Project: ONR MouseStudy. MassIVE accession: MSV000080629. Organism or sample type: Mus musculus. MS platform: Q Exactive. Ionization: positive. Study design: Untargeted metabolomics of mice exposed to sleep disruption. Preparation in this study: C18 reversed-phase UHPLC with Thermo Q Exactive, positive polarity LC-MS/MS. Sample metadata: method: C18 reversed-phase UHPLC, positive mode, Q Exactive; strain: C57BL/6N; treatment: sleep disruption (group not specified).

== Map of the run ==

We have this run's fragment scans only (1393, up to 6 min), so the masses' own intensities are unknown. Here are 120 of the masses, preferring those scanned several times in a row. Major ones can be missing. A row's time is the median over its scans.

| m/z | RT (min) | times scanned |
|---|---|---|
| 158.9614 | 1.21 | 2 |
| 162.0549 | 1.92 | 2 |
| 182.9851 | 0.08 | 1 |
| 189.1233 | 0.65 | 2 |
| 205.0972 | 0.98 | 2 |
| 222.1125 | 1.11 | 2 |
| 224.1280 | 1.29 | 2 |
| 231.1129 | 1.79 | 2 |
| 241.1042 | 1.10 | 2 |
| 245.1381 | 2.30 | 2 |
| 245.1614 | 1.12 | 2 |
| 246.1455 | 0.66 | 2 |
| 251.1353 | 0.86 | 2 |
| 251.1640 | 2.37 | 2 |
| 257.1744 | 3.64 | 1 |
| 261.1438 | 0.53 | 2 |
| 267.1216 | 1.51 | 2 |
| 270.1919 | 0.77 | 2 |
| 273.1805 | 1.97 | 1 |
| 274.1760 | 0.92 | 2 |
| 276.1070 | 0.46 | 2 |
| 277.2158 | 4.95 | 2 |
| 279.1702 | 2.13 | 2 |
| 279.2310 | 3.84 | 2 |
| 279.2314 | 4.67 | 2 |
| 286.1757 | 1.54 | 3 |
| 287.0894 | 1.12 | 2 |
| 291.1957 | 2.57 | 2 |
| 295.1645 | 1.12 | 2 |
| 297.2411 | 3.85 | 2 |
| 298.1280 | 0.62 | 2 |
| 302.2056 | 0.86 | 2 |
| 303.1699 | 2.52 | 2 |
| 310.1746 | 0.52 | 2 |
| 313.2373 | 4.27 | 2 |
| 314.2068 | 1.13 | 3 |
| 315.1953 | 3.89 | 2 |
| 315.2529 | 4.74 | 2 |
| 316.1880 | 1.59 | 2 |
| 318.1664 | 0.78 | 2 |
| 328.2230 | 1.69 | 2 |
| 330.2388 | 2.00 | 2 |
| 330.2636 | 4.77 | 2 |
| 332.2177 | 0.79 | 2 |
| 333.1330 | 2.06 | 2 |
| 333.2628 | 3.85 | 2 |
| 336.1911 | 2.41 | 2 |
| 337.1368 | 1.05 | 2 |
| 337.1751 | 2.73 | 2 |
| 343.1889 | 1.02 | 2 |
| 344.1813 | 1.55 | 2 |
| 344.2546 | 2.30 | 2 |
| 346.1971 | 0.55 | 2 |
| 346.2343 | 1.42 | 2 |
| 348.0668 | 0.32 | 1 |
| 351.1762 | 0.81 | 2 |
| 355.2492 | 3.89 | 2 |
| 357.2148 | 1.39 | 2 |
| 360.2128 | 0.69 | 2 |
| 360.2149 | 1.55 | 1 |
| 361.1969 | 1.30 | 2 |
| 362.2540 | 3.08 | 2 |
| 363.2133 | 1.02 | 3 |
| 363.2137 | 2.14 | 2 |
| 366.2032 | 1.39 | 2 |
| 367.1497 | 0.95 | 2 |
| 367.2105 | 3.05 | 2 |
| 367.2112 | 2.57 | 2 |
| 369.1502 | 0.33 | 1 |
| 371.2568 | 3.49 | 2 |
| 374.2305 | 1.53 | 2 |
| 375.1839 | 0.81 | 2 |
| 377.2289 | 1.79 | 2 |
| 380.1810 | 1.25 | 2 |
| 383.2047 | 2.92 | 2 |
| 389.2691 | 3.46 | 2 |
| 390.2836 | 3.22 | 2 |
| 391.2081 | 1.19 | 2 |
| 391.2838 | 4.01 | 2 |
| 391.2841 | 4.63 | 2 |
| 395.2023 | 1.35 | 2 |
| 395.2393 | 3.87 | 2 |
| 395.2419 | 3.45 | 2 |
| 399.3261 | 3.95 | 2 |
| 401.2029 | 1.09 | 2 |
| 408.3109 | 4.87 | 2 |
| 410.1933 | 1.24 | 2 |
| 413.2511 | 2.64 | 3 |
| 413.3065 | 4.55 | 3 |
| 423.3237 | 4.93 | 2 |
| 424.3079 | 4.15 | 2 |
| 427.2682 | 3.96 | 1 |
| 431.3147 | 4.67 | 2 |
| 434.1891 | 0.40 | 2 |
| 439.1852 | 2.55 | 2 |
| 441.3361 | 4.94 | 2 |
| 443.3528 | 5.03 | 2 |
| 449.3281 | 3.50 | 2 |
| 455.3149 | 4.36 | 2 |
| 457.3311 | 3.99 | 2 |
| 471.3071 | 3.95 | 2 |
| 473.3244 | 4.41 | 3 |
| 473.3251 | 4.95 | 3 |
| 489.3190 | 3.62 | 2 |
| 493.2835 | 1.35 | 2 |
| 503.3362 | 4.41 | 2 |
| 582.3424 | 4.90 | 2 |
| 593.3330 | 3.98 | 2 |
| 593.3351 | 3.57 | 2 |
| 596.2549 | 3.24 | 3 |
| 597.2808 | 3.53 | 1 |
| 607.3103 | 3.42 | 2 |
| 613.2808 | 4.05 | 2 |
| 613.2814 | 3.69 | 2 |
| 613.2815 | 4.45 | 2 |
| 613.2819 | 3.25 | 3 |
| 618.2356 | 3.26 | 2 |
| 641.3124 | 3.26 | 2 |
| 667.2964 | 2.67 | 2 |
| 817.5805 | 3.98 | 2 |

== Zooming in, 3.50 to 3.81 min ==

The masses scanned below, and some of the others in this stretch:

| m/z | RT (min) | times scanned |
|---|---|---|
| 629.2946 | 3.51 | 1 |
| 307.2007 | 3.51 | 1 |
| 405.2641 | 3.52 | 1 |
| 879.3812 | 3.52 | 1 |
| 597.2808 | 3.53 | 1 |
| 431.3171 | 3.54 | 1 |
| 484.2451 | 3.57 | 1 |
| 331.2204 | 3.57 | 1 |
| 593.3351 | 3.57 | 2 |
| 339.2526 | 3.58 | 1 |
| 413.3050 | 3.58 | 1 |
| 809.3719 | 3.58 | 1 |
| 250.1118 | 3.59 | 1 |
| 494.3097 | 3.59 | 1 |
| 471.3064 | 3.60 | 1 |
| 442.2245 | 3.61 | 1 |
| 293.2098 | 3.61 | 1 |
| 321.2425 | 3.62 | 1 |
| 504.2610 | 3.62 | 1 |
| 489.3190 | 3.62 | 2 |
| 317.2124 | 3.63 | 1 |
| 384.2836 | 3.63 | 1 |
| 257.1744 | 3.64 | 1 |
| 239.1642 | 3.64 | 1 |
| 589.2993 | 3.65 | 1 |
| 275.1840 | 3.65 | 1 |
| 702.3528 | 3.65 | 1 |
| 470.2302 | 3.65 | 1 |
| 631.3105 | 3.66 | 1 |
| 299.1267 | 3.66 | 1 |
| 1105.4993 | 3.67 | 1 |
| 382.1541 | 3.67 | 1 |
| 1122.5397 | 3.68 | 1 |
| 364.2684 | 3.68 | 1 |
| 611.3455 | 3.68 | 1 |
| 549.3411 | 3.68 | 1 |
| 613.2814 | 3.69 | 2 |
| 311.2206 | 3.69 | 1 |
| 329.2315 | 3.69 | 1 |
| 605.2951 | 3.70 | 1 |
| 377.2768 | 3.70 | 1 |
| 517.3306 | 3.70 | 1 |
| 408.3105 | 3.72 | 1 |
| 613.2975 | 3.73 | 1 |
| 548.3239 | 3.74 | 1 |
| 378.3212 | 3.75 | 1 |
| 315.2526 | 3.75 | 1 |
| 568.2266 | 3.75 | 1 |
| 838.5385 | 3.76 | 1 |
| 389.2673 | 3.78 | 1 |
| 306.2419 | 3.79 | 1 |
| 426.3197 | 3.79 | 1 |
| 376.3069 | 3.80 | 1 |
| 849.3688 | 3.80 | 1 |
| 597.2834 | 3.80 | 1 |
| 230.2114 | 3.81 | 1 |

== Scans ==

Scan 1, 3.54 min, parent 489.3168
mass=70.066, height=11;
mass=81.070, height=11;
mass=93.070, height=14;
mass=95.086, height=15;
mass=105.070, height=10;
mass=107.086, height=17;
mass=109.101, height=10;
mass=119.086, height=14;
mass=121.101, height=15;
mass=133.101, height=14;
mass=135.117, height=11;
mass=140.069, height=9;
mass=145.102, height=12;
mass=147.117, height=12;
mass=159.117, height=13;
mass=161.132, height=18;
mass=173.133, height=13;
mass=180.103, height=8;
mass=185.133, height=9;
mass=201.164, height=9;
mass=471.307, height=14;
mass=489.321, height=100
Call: Neutral losses: H2O to 471.307. Small ions: 173.133 C13H17+, 161.132 C12H17+, 159.117 C12H15+, 147.117 C11H15+, 145.102 C11H13+, 135.117 C10H15+, 133.101 C10H13+, 121.101 C9H13+, 119.086 C9H11+, 109.101 C8H13+, 107.086 C8H11+, 105.070 C8H9+, 95.086 C7H11+, 93.070 C7H9+, 81.070 C6H9+, 70.066 C4H8N+. Possible markers: 70.066 (proline immonium). Tentative formulas, best first: C24H45N2O8+ 0.49. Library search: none.

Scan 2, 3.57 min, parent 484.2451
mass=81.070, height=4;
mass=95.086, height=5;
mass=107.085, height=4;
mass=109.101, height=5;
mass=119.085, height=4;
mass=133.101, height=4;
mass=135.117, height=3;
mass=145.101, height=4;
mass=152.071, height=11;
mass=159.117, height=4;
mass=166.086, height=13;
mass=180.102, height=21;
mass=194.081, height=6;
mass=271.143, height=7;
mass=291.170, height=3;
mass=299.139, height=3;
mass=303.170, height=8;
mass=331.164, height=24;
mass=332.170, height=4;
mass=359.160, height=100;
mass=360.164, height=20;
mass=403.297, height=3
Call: Ion C26H34N3O6+, likely [M+H]+ of C26H33N3O6; structure open. Likely class: Tetrapyrroles and derivatives.
Peak formulas, by exact mass: 95.086 = C7H11+; 109.101 = C8H13+; 152.071 = C8H10NO2+; 159.117 = C12H15+; 166.086 = C9H12NO2+; 180.102 = C10H14NO2+; 194.081 = C10H12NO3+; 271.143 = C16H19N2O2+; 303.170 = C17H23N2O3+; 331.164 = C18H23N2O4+; 359.160 = C19H23N2O5+

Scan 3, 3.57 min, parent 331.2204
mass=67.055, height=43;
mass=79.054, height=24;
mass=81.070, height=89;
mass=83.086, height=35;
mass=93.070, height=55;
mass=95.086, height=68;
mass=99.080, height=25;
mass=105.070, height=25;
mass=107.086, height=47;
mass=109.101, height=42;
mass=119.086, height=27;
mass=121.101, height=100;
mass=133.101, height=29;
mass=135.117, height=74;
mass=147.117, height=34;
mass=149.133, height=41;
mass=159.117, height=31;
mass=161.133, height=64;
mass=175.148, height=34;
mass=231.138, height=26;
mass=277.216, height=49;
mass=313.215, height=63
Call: Small ions: 161.133 C12H17+, 159.117 C12H15+, 149.133 C11H17+, 147.117 C11H15+, 135.117 C10H15+, 133.101 C10H13+, 121.101 C9H13+, 119.086 C9H11+, 109.101 C8H13+, 107.086 C8H11+, 105.070 C8H9+, 95.086 C7H11+, 93.070 C7H9+, 83.086 C6H11+, 81.070 C6H9+, 79.054 C6H7+, 67.055 C5H7+. Tentative formulas, best first: C16H31N2O5+ 0.11. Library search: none.

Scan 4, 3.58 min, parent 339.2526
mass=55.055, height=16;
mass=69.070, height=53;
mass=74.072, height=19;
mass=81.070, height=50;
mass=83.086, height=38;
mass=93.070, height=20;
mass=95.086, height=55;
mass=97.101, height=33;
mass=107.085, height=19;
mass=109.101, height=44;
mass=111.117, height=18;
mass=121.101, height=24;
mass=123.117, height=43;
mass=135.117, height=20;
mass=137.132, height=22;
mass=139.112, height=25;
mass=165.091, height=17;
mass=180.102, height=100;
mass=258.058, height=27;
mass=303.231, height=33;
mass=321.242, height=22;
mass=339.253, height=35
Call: Ion C20H35O4+, likely [M+H]+ of C20H34O4; structure open.
Peak formulas, by exact mass: 55.055 = C4H7+; 69.070 = C5H9+; 81.070 = C6H9+; 83.086 = C6H11+; 93.070 = C7H9+; 95.086 = C7H11+; 97.101 = C7H13+; 107.085 = C8H11+; 109.101 = C8H13+; 111.117 = C8H15+; 121.101 = C9H13+; 123.117 = C9H15+; 135.117 = C10H15+; 137.132 = C10H17+; 139.112 = C9H15O+; 165.091 = C10H13O2+; 303.231 = C20H31O2+; 321.242 = C20H33O3+; 339.253 = C20H35O4+ (precursor)

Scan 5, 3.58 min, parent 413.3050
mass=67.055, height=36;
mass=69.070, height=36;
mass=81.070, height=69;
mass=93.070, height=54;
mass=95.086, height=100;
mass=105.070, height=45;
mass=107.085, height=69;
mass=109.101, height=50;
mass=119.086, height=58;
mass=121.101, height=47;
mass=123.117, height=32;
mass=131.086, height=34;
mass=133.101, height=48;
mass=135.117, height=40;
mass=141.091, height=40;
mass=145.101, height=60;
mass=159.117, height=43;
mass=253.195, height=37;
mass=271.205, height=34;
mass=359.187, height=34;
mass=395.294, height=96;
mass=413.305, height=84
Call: Neutral losses: H2O to 395.294. Small ions: 159.117 C12H15+, 145.101 C11H13+, 135.117 C10H15+, 133.101 C10H13+, 131.086 C10H11+, 123.117 C9H15+, 121.101 C9H13+, 119.086 C9H11+, 109.101 C8H13+, 107.085 C8H11+, 105.070 C8H9+, 95.086 C7H11+, 93.070 C7H9+, 81.070 C6H9+, 69.070 C5H9+, 67.055 C5H7+. No formula scored well. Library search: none.

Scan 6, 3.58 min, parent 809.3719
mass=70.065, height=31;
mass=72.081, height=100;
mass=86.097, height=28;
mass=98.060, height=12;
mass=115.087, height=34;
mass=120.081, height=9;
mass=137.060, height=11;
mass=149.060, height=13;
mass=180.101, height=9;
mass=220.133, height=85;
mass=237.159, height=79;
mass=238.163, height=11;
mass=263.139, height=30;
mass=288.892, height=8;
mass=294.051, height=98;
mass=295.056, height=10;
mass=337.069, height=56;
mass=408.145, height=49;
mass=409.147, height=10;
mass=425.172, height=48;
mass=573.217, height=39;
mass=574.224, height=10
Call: Small ions: 120.081 C8H10N+, 115.087 C5H11N2O+, 86.097 C5H12N+, 72.081 C4H10N+, 70.065 C4H8N+. Possible markers: 86.097 (leucine or isoleucine immonium), 70.065 (proline immonium). No formula scored well. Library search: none.

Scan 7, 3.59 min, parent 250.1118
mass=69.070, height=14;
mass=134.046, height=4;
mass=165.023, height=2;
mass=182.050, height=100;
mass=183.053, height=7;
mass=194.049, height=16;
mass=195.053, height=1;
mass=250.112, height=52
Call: [M+H]+ of C11H15N5S; best candidate, uncertain: N-(3-methylbut-2-enyl)-2-methylsulfanyl-7H-purin-6-amine, CSc1nc(NCC=C(C)C)c2[nH]cnc2n1.
Peak formulas, by exact mass: 69.070 = C5H9+; 182.050 = C6H8N5S+; 194.049 = C7H8N5S+; 250.112 = C11H16N5S+ (precursor)
Ranked candidates for C11H15N5S [M+H]+: 62% N-(3-methylbut-2-enyl)-2-methylsulfanyl-7H-purin-6-amine, CSc1nc(NCC=C(C)C)c2[nH]cnc2n1; 38% something else

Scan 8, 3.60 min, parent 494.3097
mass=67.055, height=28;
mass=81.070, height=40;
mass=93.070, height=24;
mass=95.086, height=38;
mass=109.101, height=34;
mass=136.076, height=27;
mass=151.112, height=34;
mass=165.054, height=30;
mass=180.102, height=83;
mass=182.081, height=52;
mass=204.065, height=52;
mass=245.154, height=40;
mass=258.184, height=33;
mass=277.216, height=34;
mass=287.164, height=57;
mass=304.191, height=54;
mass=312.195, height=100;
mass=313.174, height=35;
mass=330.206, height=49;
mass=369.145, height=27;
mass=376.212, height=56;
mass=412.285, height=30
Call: Ion formula probably C27H44NO7+. This scan alone may not settle the call.
Peak formulas, by exact mass: 67.055 = C5H7+; 81.070 = C6H9+; 93.070 = C7H9+; 95.086 = C7H11+; 109.101 = C8H13+; 136.076 = C8H10NO+; 151.112 = C10H15O+; 165.054 = C9H9O3+; 180.102 = C10H14NO2+; 182.081 = C9H12NO3+; 204.065 = C11H10NO3+; 245.154 = C16H21O2+; 258.184 = C17H24NO+; 277.216 = C18H29O2+; 287.164 = C18H23O3+; 304.191 = C18H26NO3+; 312.195 = C17H28O5+•; 330.206 = C20H28NO3+; 376.212 = C21H30NO5+; 412.285 = C26H38NO3+

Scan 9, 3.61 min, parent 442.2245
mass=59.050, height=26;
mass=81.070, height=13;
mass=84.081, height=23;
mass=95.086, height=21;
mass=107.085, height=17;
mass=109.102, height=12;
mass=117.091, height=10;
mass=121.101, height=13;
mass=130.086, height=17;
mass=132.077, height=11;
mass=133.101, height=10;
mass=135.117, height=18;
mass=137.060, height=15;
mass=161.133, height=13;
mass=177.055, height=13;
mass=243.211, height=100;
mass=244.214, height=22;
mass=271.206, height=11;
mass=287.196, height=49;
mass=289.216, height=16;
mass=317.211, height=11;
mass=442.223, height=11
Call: Ion formula probably C22H36NO6S+.
Peak formulas, by exact mass: 59.050 = C3H7O+; 81.070 = C6H9+; 84.081 = C5H10N+; 95.086 = C7H11+; 107.085 = C8H11+; 109.102 = C8H13+; 117.091 = C6H13O2+; 121.101 = C9H13+; 130.086 = C6H12NO2+; 133.101 = C10H13+; 135.117 = C10H15+; 137.060 = C8H9O2+; 161.133 = C12H17+; 177.055 = C10H9O3+; 243.211 = C18H27+; 271.206 = C19H27O+; 289.216 = C19H29O2+; 317.211 = C20H29O3+; 442.223 = C22H36NO6S+ (precursor)

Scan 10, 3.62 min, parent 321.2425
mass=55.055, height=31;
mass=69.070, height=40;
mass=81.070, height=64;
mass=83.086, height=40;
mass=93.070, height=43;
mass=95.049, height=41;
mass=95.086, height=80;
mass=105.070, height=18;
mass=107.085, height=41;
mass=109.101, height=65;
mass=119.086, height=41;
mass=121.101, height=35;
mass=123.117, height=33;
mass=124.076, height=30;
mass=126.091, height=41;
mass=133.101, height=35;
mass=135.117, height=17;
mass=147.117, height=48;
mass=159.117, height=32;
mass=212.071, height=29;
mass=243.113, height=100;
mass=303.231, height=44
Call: Comes out with scan 4, and the two masses fit one molecule, C20H34O4, as [M+H]+ there and [M+H-H2O]+ here. Going by this scan only: Small ions: 159.117 C12H15+, 147.117 C11H15+, 135.117 C10H15+, 133.101 C10H13+, 123.117 C9H15+, 121.101 C9H13+, 119.086 C9H11+, 109.101 C8H13+, 107.085 C8H11+, 105.070 C8H9+, 95.086 C7H11+, 93.070 C7H9+, 83.086 C6H11+, 81.070 C6H9+, 69.070 C5H9+, 55.055 C4H7+. No formula scored well. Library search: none.

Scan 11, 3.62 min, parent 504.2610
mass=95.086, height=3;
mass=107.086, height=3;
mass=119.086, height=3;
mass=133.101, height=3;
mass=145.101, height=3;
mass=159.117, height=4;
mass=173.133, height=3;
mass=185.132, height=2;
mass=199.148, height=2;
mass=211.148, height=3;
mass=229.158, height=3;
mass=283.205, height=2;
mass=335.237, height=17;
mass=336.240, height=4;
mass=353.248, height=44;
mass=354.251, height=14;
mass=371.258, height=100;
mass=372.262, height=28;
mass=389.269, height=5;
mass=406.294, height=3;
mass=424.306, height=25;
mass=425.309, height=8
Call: Ion formula probably C24H42NO8S+.

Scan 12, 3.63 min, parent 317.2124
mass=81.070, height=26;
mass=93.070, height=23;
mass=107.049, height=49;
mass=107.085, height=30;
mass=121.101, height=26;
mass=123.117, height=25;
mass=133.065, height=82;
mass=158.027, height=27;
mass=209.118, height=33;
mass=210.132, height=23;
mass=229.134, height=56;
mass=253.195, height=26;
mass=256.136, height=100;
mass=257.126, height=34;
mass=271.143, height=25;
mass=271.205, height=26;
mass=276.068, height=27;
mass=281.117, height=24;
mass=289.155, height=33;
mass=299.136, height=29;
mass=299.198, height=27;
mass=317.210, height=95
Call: Composition C20H29O3+; not identified further. This scan alone may not settle the call.
Peak formulas, by exact mass: 81.070 = C6H9+; 93.070 = C7H9+; 107.049 = C7H7O+; 107.085 = C8H11+; 121.101 = C9H13+; 123.117 = C9H15+; 133.065 = C9H9O+; 209.118 = C12H17O3+; 253.195 = C19H25+; 271.205 = C19H27O+; 317.210 = C20H29O3+ (precursor)

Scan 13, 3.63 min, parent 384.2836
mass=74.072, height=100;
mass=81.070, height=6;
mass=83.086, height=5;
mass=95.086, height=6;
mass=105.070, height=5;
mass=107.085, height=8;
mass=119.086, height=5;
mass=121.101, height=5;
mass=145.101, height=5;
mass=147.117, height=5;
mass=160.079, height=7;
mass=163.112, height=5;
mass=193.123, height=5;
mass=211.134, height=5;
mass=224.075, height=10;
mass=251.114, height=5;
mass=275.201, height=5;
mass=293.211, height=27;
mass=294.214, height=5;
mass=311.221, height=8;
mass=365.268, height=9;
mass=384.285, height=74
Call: Ion formula probably C20H38N3O4+.
Peak formulas, by exact mass: 81.070 = C6H9+; 83.086 = C6H11+; 95.086 = C7H11+; 105.070 = C8H9+; 107.085 = C8H11+; 119.086 = C9H11+; 121.101 = C9H13+; 145.101 = C11H13+; 147.117 = C11H15+; 163.112 = C11H15O+; 193.123 = C12H17O2+; 211.134 = C12H19O3+; 275.201 = C18H27O2+; 293.211 = C18H29O3+; 311.221 = C18H31O4+; 384.285 = C20H38N3O4+ (precursor)

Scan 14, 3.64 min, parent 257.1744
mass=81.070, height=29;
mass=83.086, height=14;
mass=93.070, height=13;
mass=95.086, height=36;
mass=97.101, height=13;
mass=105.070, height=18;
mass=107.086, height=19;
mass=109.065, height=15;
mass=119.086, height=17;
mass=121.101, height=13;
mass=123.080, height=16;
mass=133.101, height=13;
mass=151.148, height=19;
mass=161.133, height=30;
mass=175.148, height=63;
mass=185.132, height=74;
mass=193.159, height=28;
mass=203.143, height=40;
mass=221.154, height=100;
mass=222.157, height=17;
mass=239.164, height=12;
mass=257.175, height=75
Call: Composition C14H25O4+; not identified further.
Peak formulas, by exact mass: 81.070 = C6H9+; 83.086 = C6H11+; 93.070 = C7H9+; 95.086 = C7H11+; 97.101 = C7H13+; 105.070 = C8H9+; 107.086 = C8H11+; 109.065 = C7H9O+; 119.086 = C9H11+; 121.101 = C9H13+; 123.080 = C8H11O+; 133.101 = C10H13+; 151.148 = C11H19+; 161.133 = C12H17+; 175.148 = C13H19+; 185.132 = C14H17+; 193.159 = C13H21O+; 203.143 = C14H19O+; 221.154 = C14H21O2+; 239.164 = C14H23O3+; 257.175 = C14H25O4+ (precursor)

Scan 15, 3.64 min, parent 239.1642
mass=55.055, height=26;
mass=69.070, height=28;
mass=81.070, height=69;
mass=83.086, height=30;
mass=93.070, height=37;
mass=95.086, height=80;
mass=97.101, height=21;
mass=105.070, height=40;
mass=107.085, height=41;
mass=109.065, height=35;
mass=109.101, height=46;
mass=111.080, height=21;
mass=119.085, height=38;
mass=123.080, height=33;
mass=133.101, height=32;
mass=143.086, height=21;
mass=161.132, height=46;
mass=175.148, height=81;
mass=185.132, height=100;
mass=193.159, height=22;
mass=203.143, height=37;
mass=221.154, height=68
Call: Level 3: related to the [M+H-H2O]+ ion of Brassylic acid, O=C(O)CCCCCCCCCCCC(=O)O, with +C (+12.0000 Da). (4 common, 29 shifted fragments) That gives C14H23O3+. The scaffold is a hypothesis.
Peak formulas, by exact mass: 81.070 = C6H9+; 83.086 = C6H11+; 93.070 = C7H9+; 95.086 = C7H11+; 97.101 = C7H13+; 105.070 = C8H9+; 107.085 = C8H11+; 109.065 = C7H9O+; 109.101 = C8H13+; 111.080 = C7H11O+; 119.085 = C9H11+; 123.080 = C8H11O+; 133.101 = C10H13+; 143.086 = C11H11+; 161.132 = C12H17+; 175.148 = C13H19+; 185.132 = C14H17+; 193.159 = C13H21O+; 203.143 = C14H19O+; 221.154 = C14H21O2+

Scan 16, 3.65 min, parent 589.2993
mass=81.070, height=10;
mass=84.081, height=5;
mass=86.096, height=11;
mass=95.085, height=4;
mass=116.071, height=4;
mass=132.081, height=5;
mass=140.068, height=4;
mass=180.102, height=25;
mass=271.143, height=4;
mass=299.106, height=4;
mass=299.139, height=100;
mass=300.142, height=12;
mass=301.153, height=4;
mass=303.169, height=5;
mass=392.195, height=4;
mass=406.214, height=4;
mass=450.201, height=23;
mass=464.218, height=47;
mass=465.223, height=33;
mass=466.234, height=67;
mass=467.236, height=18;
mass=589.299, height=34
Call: Ion C33H41N4O6+, likely [M+H]+ of C33H40N4O6; structure open. Likely class: Tetrapyrroles and derivatives.
Peak formulas, by exact mass: 81.070 = C6H9+; 84.081 = C5H10N+; 86.096 = C5H12N+; 132.081 = C9H10N+; 180.102 = C10H14NO2+; 271.143 = C16H19N2O2+; 299.106 = C21H15O2+; 299.139 = C17H19N2O3+; 301.153 = C17H21N2O3+; 303.169 = C17H23N2O3+; 392.195 = C23H26N3O3+; 450.201 = C25H28N3O5+; 464.218 = C26H30N3O5+; 465.223 = C26H31N3O5+•; 466.234 = C26H32N3O5+; 589.299 = C33H41N4O6+ (precursor)
Ranked candidates for C33H40N4O6 [M+H]+: 12% CC=C1C(=CC2=NC(=Cc3[nH]c(CC4NC(=O)C(CC)=C4C)c(C)c3CCC(=O)O)C(CCC(=O)O)=C2C)NC(=O)C1C (in silico); 88% something else

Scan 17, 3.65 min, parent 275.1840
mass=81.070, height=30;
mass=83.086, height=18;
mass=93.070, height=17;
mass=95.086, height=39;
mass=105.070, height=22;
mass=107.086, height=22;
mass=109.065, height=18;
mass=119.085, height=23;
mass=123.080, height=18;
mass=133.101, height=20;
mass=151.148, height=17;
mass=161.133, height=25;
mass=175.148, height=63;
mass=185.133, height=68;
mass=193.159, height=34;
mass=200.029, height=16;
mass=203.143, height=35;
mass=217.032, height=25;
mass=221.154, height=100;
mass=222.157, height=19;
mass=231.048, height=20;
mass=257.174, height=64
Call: Ion C14H27O5+, likely [M+H]+ of C14H26O5; structure open. This scan alone may not settle the call.
Peak formulas, by exact mass: 81.070 = C6H9+; 83.086 = C6H11+; 93.070 = C7H9+; 95.086 = C7H11+; 105.070 = C8H9+; 107.086 = C8H11+; 109.065 = C7H9O+; 119.085 = C9H11+; 123.080 = C8H11O+; 133.101 = C10H13+; 151.148 = C11H19+; 161.133 = C12H17+; 175.148 = C13H19+; 185.133 = C14H17+; 193.159 = C13H21O+; 203.143 = C14H19O+; 221.154 = C14H21O2+; 257.174 = C14H25O4+
Ranked candidates for C14H26O5 [M+H]+: 14% 7-hydroxytetradecanedioic acid, O=C(O)CCCCCCC(O)CCCCCC(=O)O; 4% 3-hydroxytetradecanedioic acid, O=C(O)CCCCCCCCCCC(O)CC(=O)O; 3% 5-hydroxytetradecanedioic acid, O=C(O)CCCCCCCCC(O)CCCC(=O)O; 79% something else

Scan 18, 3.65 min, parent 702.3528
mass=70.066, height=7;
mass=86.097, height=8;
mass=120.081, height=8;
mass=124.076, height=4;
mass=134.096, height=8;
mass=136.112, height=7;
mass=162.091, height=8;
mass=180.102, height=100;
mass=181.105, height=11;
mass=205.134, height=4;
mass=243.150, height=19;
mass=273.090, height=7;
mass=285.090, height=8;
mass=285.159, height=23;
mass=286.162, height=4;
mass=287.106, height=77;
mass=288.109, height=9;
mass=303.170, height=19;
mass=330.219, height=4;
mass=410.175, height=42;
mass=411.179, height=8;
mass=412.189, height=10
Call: Small ions: 136.112 C9H14N+, 134.096 C9H12N+, 120.081 C8H10N+, 86.097 C5H12N+, 70.066 C4H8N+. No formula scored well. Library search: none.

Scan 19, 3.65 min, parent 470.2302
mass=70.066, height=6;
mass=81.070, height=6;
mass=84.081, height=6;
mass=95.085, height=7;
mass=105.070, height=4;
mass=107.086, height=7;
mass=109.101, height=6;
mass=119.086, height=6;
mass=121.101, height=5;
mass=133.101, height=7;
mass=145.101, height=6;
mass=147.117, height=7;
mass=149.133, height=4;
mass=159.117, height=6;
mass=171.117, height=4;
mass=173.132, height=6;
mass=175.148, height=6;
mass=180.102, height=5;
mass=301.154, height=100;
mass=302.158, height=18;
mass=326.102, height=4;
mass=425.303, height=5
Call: Small ions: 173.132 C13H17+, 159.117 C12H15+, 147.117 C11H15+, 145.101 C11H13+, 133.101 C10H13+, 121.101 C9H13+, 119.086 C9H11+, 109.101 C8H13+, 107.086 C8H11+, 95.085 C7H11+, 84.081 C5H10N+, 81.070 C6H9+, 70.066 C4H8N+. No formula scored well. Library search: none.

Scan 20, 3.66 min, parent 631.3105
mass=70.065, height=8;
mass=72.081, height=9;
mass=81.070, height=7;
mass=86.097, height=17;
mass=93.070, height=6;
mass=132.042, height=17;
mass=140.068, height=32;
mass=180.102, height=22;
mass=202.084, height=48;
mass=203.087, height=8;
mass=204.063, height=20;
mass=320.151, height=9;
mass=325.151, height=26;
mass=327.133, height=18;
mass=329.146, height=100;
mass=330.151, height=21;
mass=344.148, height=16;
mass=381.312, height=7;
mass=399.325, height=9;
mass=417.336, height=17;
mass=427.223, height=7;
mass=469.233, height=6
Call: Ion formula probably C33H44N4NaO7+.
Peak formulas, by exact mass: 70.065 = C4H8N+; 72.081 = C4H10N+; 81.070 = C6H9+; 86.097 = C5H12N+; 93.070 = C7H9+; 132.042 = C6H7NNaO+; 140.068 = C5H11NNaO2+; 180.102 = C10H14NO2+; 202.084 = C10H13NNaO2+; 204.063 = C9H11NNaO3+; 320.151 = C17H22NO5+
Ranked candidates for C33H44N4O7 [M+Na]+: 25% CCC1=C(C)C(Cc2[nH]c(Cc3[nH]c(CC4NC(=O)C(C)=C4CCO)c(C)c3CCC(=O)O)c(CCC(=O)O)c2C)NC1=O; 75% something else

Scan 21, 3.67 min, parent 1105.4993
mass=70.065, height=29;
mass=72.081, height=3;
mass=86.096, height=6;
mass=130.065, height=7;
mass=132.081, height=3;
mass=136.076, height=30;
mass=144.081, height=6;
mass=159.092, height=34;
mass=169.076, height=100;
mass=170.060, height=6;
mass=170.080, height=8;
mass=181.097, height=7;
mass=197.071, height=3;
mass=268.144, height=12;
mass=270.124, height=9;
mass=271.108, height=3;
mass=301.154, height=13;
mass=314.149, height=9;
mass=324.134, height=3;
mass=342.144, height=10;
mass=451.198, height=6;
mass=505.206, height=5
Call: Small ions: 159.092 C10H11N2+, 144.081 C10H10N+, 130.065 C9H8N+, 86.096 C5H12N+, 70.065 C4H8N+. Possible markers: 159.092 (tryptophan immonium), 70.065 (proline immonium). No formula scored well. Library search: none.

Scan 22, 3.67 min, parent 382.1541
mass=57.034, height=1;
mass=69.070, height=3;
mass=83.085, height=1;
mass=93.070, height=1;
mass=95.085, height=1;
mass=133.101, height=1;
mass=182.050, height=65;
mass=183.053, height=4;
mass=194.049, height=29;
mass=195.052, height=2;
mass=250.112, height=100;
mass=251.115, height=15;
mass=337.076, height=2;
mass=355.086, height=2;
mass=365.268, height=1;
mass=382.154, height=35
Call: Likely CSc1nc(NCC=C(C)C)c2ncn(C3OC(CO)C(O)C3O)c2n1 (C16H23N5O4S, [M+H]+). Likely class: Purine nucleosides.
Peak formulas, by exact mass: 182.050 = C6H8N5S+; 250.112 = C11H16N5S+ (piece *n1cnc2c(NCC=C(C)C)nc(SC)nc21); 382.154 = C16H24N5O4S+ (precursor)
Ranked candidates for C16H23N5O4S [M+H]+: 75% CSc1nc(NCC=C(C)C)c2ncn(C3OC(CO)C(O)C3O)c2n1; 25% something else

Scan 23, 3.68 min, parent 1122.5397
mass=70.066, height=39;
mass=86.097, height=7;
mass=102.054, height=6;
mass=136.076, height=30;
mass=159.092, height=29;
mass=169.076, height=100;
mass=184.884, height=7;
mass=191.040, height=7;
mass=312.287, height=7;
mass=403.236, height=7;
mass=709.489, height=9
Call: Small ions: 102.054 C4H8NO2+, 86.097 C5H12N+, 70.066 C4H8N+. Possible markers: 70.066 (proline immonium). No formula scored well. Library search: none.

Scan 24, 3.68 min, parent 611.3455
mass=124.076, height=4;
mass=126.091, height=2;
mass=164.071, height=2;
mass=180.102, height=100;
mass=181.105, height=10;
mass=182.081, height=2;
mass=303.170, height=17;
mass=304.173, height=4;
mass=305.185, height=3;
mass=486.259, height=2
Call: Ion formula probably C33H47N4O7+.
Peak formulas, by exact mass: 180.102 = C10H14NO2+; 303.170 = C17H23N2O3+

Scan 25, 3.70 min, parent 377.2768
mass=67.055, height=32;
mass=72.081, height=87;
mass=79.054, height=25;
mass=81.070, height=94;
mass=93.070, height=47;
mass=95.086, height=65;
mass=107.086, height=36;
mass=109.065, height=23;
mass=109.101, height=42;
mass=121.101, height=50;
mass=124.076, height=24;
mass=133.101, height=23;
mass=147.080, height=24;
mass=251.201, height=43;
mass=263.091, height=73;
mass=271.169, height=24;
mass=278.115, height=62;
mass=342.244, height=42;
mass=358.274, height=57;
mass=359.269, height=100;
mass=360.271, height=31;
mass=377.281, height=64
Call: Ion C22H37N2O3+, likely [M+H]+ of C22H36N2O3; structure open. This scan alone may not settle the call.
Peak formulas, by exact mass: 67.055 = C5H7+; 72.081 = C4H10N+; 79.054 = C6H7+; 81.070 = C6H9+; 93.070 = C7H9+; 95.086 = C7H11+; 107.086 = C8H11+; 109.065 = C7H9O+; 109.101 = C8H13+; 121.101 = C9H13+; 124.076 = C7H10NO+; 133.101 = C10H13+; 147.080 = C10H11O+; 251.201 = C16H27O2+; 342.244 = C22H32NO2+; 359.269 = C22H35N2O2+; 377.281 = C22H37N2O3+ (precursor)

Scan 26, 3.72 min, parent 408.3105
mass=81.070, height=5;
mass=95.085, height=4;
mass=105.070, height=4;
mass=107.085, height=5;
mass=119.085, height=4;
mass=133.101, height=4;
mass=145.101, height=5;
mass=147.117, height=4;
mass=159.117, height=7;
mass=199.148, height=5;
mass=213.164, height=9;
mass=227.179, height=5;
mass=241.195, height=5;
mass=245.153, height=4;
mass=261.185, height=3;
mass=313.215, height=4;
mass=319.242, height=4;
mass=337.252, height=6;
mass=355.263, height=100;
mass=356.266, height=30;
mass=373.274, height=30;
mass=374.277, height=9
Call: [M+NH4]+ of C24H38O4; a weak lead is 7alpha-hydroxy-3-oxo-5beta-cholan-24-oate, CC(CCC(=O)O)C1CCC2C3C(O)CC4CC(=O)CCC4(C)C3CCC12C or something close to it. Likely class: Steroids and steroid derivatives.
Peak formulas, by exact mass: 81.070 = C6H9+; 95.085 = C7H11+; 105.070 = C8H9+; 107.085 = C8H11+; 119.085 = C9H11+; 133.101 = C10H13+; 145.101 = C11H13+; 159.117 = C12H15+; 199.148 = C15H19+; 213.164 = C16H21+; 337.252 = C24H33O+; 355.263 = C24H35O2+; 373.274 = C24H37O3+

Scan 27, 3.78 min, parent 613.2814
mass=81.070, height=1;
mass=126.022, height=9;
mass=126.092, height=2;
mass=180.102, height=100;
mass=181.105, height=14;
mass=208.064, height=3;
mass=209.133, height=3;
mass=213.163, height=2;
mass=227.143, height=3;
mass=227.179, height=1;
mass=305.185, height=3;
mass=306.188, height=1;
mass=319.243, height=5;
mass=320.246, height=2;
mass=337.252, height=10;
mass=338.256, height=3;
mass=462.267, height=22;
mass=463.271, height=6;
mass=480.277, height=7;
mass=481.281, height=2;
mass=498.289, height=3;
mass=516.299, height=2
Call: [M+NH4]+ of C26H45NO10S2; a weak lead is 3-Sulfocholyltaurine, CC(CCC(=O)NCCS(=O)(=O)O)C1CCC2C3C(O)CC4CC(OS(=O)(=O)O)CCC4(C)C3CC(O)C12C or something close to it.
Peak formulas, by exact mass: 126.022 = C2H8NO3S+; 180.102 = C10H14NO2+; 462.267 = C22H40NO9+; 480.277 = C22H42NO10+
Ranked candidates for C26H45NO10S2 [M+NH4]+: 13% 3-Sulfocholyltaurine, CC(CCC(=O)NCCS(=O)(=O)O)C1CCC2C3C(O)CC4CC(OS(=O)(=O)O)CCC4(C)C3CC(O)C12C; 6% CC(CCC(=O)NCCS(=O)(=O)O)C1CCC2C3C(OS(=O)(=O)O)CC4CC(O)CCC4(C)C3CC(O)C12C; 4% CC(CCC(=O)NCCS(=O)(=O)O)C1CCC2C3C(OS(=O)(=O)O)C(O)C4CC(O)CCC4(C)C3CCC12C; 77% something else

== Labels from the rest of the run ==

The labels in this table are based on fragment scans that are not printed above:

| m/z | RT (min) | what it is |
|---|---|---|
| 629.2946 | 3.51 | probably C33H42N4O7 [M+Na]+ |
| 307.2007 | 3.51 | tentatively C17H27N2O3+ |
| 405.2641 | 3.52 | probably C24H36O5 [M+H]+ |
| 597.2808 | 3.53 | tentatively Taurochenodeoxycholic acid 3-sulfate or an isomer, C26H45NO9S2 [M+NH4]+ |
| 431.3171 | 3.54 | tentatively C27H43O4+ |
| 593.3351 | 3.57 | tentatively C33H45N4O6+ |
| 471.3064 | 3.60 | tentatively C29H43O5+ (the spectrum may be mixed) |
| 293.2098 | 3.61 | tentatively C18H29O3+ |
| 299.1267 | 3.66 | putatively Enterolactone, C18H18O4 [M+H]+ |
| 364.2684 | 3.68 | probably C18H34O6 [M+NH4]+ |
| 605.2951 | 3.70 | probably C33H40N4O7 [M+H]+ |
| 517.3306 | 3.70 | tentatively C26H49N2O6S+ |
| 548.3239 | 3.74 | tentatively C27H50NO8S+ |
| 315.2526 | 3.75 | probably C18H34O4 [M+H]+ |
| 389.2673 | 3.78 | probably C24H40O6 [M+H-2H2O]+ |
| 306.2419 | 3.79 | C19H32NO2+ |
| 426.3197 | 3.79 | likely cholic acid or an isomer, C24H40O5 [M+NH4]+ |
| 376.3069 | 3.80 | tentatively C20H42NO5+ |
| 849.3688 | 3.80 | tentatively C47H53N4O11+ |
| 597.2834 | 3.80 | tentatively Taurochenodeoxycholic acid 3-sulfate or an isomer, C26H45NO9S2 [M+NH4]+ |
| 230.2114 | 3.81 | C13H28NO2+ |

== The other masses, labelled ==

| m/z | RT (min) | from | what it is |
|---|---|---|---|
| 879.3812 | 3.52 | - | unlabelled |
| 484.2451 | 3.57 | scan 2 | probably C26H33N3O6 [M+H]+ |
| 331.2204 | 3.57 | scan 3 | unlabelled |
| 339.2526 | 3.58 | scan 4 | probably C20H34O4 [M+H]+ |
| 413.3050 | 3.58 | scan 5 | unlabelled |
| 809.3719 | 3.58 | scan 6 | unlabelled |
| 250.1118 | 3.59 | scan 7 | tentatively N-(3-methylbut-2-enyl)-2-methylsulfanyl-7H-purin-6-amine, C11H15N5S [M+H]+ |
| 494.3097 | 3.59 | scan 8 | tentatively C27H44NO7+ |
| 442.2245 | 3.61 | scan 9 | tentatively C22H36NO6S+ |
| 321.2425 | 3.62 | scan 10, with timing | probably [M+H-H2O]+ of the molecule that gives 339.2526 (C20H34O4) |
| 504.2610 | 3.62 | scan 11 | tentatively C24H42NO8S+ |
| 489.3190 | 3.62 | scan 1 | unlabelled |
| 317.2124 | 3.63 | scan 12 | probably C20H29O3+ |
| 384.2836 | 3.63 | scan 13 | tentatively C20H38N3O4+ |
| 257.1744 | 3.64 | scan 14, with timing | probably [M+H-H2O]+ of the molecule that gives 275.1840 (C14H26O5) |
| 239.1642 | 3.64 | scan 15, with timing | probably [M+H-2H2O]+ of the molecule that gives 275.1840 (C14H26O5) |
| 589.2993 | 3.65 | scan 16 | probably C33H40N4O6 [M+H]+ |
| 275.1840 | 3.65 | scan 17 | probably C14H26O5 [M+H]+ |
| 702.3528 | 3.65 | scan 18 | unlabelled |
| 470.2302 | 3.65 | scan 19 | unlabelled |
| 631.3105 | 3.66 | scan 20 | tentatively C33H44N4NaO7+ |
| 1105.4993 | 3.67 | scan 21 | unlabelled |
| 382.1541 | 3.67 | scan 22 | likely CSc1nc(NCC=C(C)C)c2ncn(C3OC(CO)C(O)C3O)c2n1, C16H23N5O4S [M+H]+ |
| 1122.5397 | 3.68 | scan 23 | unlabelled |
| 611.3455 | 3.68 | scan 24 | tentatively C33H47N4O7+ |
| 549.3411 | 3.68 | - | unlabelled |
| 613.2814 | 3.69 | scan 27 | tentatively 3-Sulfocholyltaurine or an isomer, C26H45NO10S2 [M+NH4]+ |
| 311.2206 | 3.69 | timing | probably [M+H-2H2O]+ of the molecule that gives 364.2684 (C18H34O6) |
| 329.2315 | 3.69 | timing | probably [M+H-H2O]+ of the molecule that gives 364.2684 (C18H34O6) |
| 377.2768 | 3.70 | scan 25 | probably C22H36N2O3 [M+H]+ |
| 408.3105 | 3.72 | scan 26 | tentatively 7alpha-hydroxy-3-oxo-5beta-cholan-24-oate or an isomer, C24H38O4 [M+NH4]+ |
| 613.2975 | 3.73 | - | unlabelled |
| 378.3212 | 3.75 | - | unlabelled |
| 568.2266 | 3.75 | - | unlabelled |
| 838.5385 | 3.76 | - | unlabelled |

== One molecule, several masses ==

- At 3.58 min, 2 masses probably come from one molecule, C20H34O4: 339.2526 [M+H]+ and 321.2425 [M+H-H2O]+.
- At 3.65 min, 3 masses probably come from one molecule, C14H26O5: 275.1840 [M+H]+, 257.1744 [M+H-H2O]+ and 239.1642 [M+H-2H2O]+.
- At 3.68 min, 3 masses probably come from one molecule, C18H34O6: 364.2684 [M+NH4]+, 329.2315 [M+H-H2O]+ and 311.2206 [M+H-2H2O]+.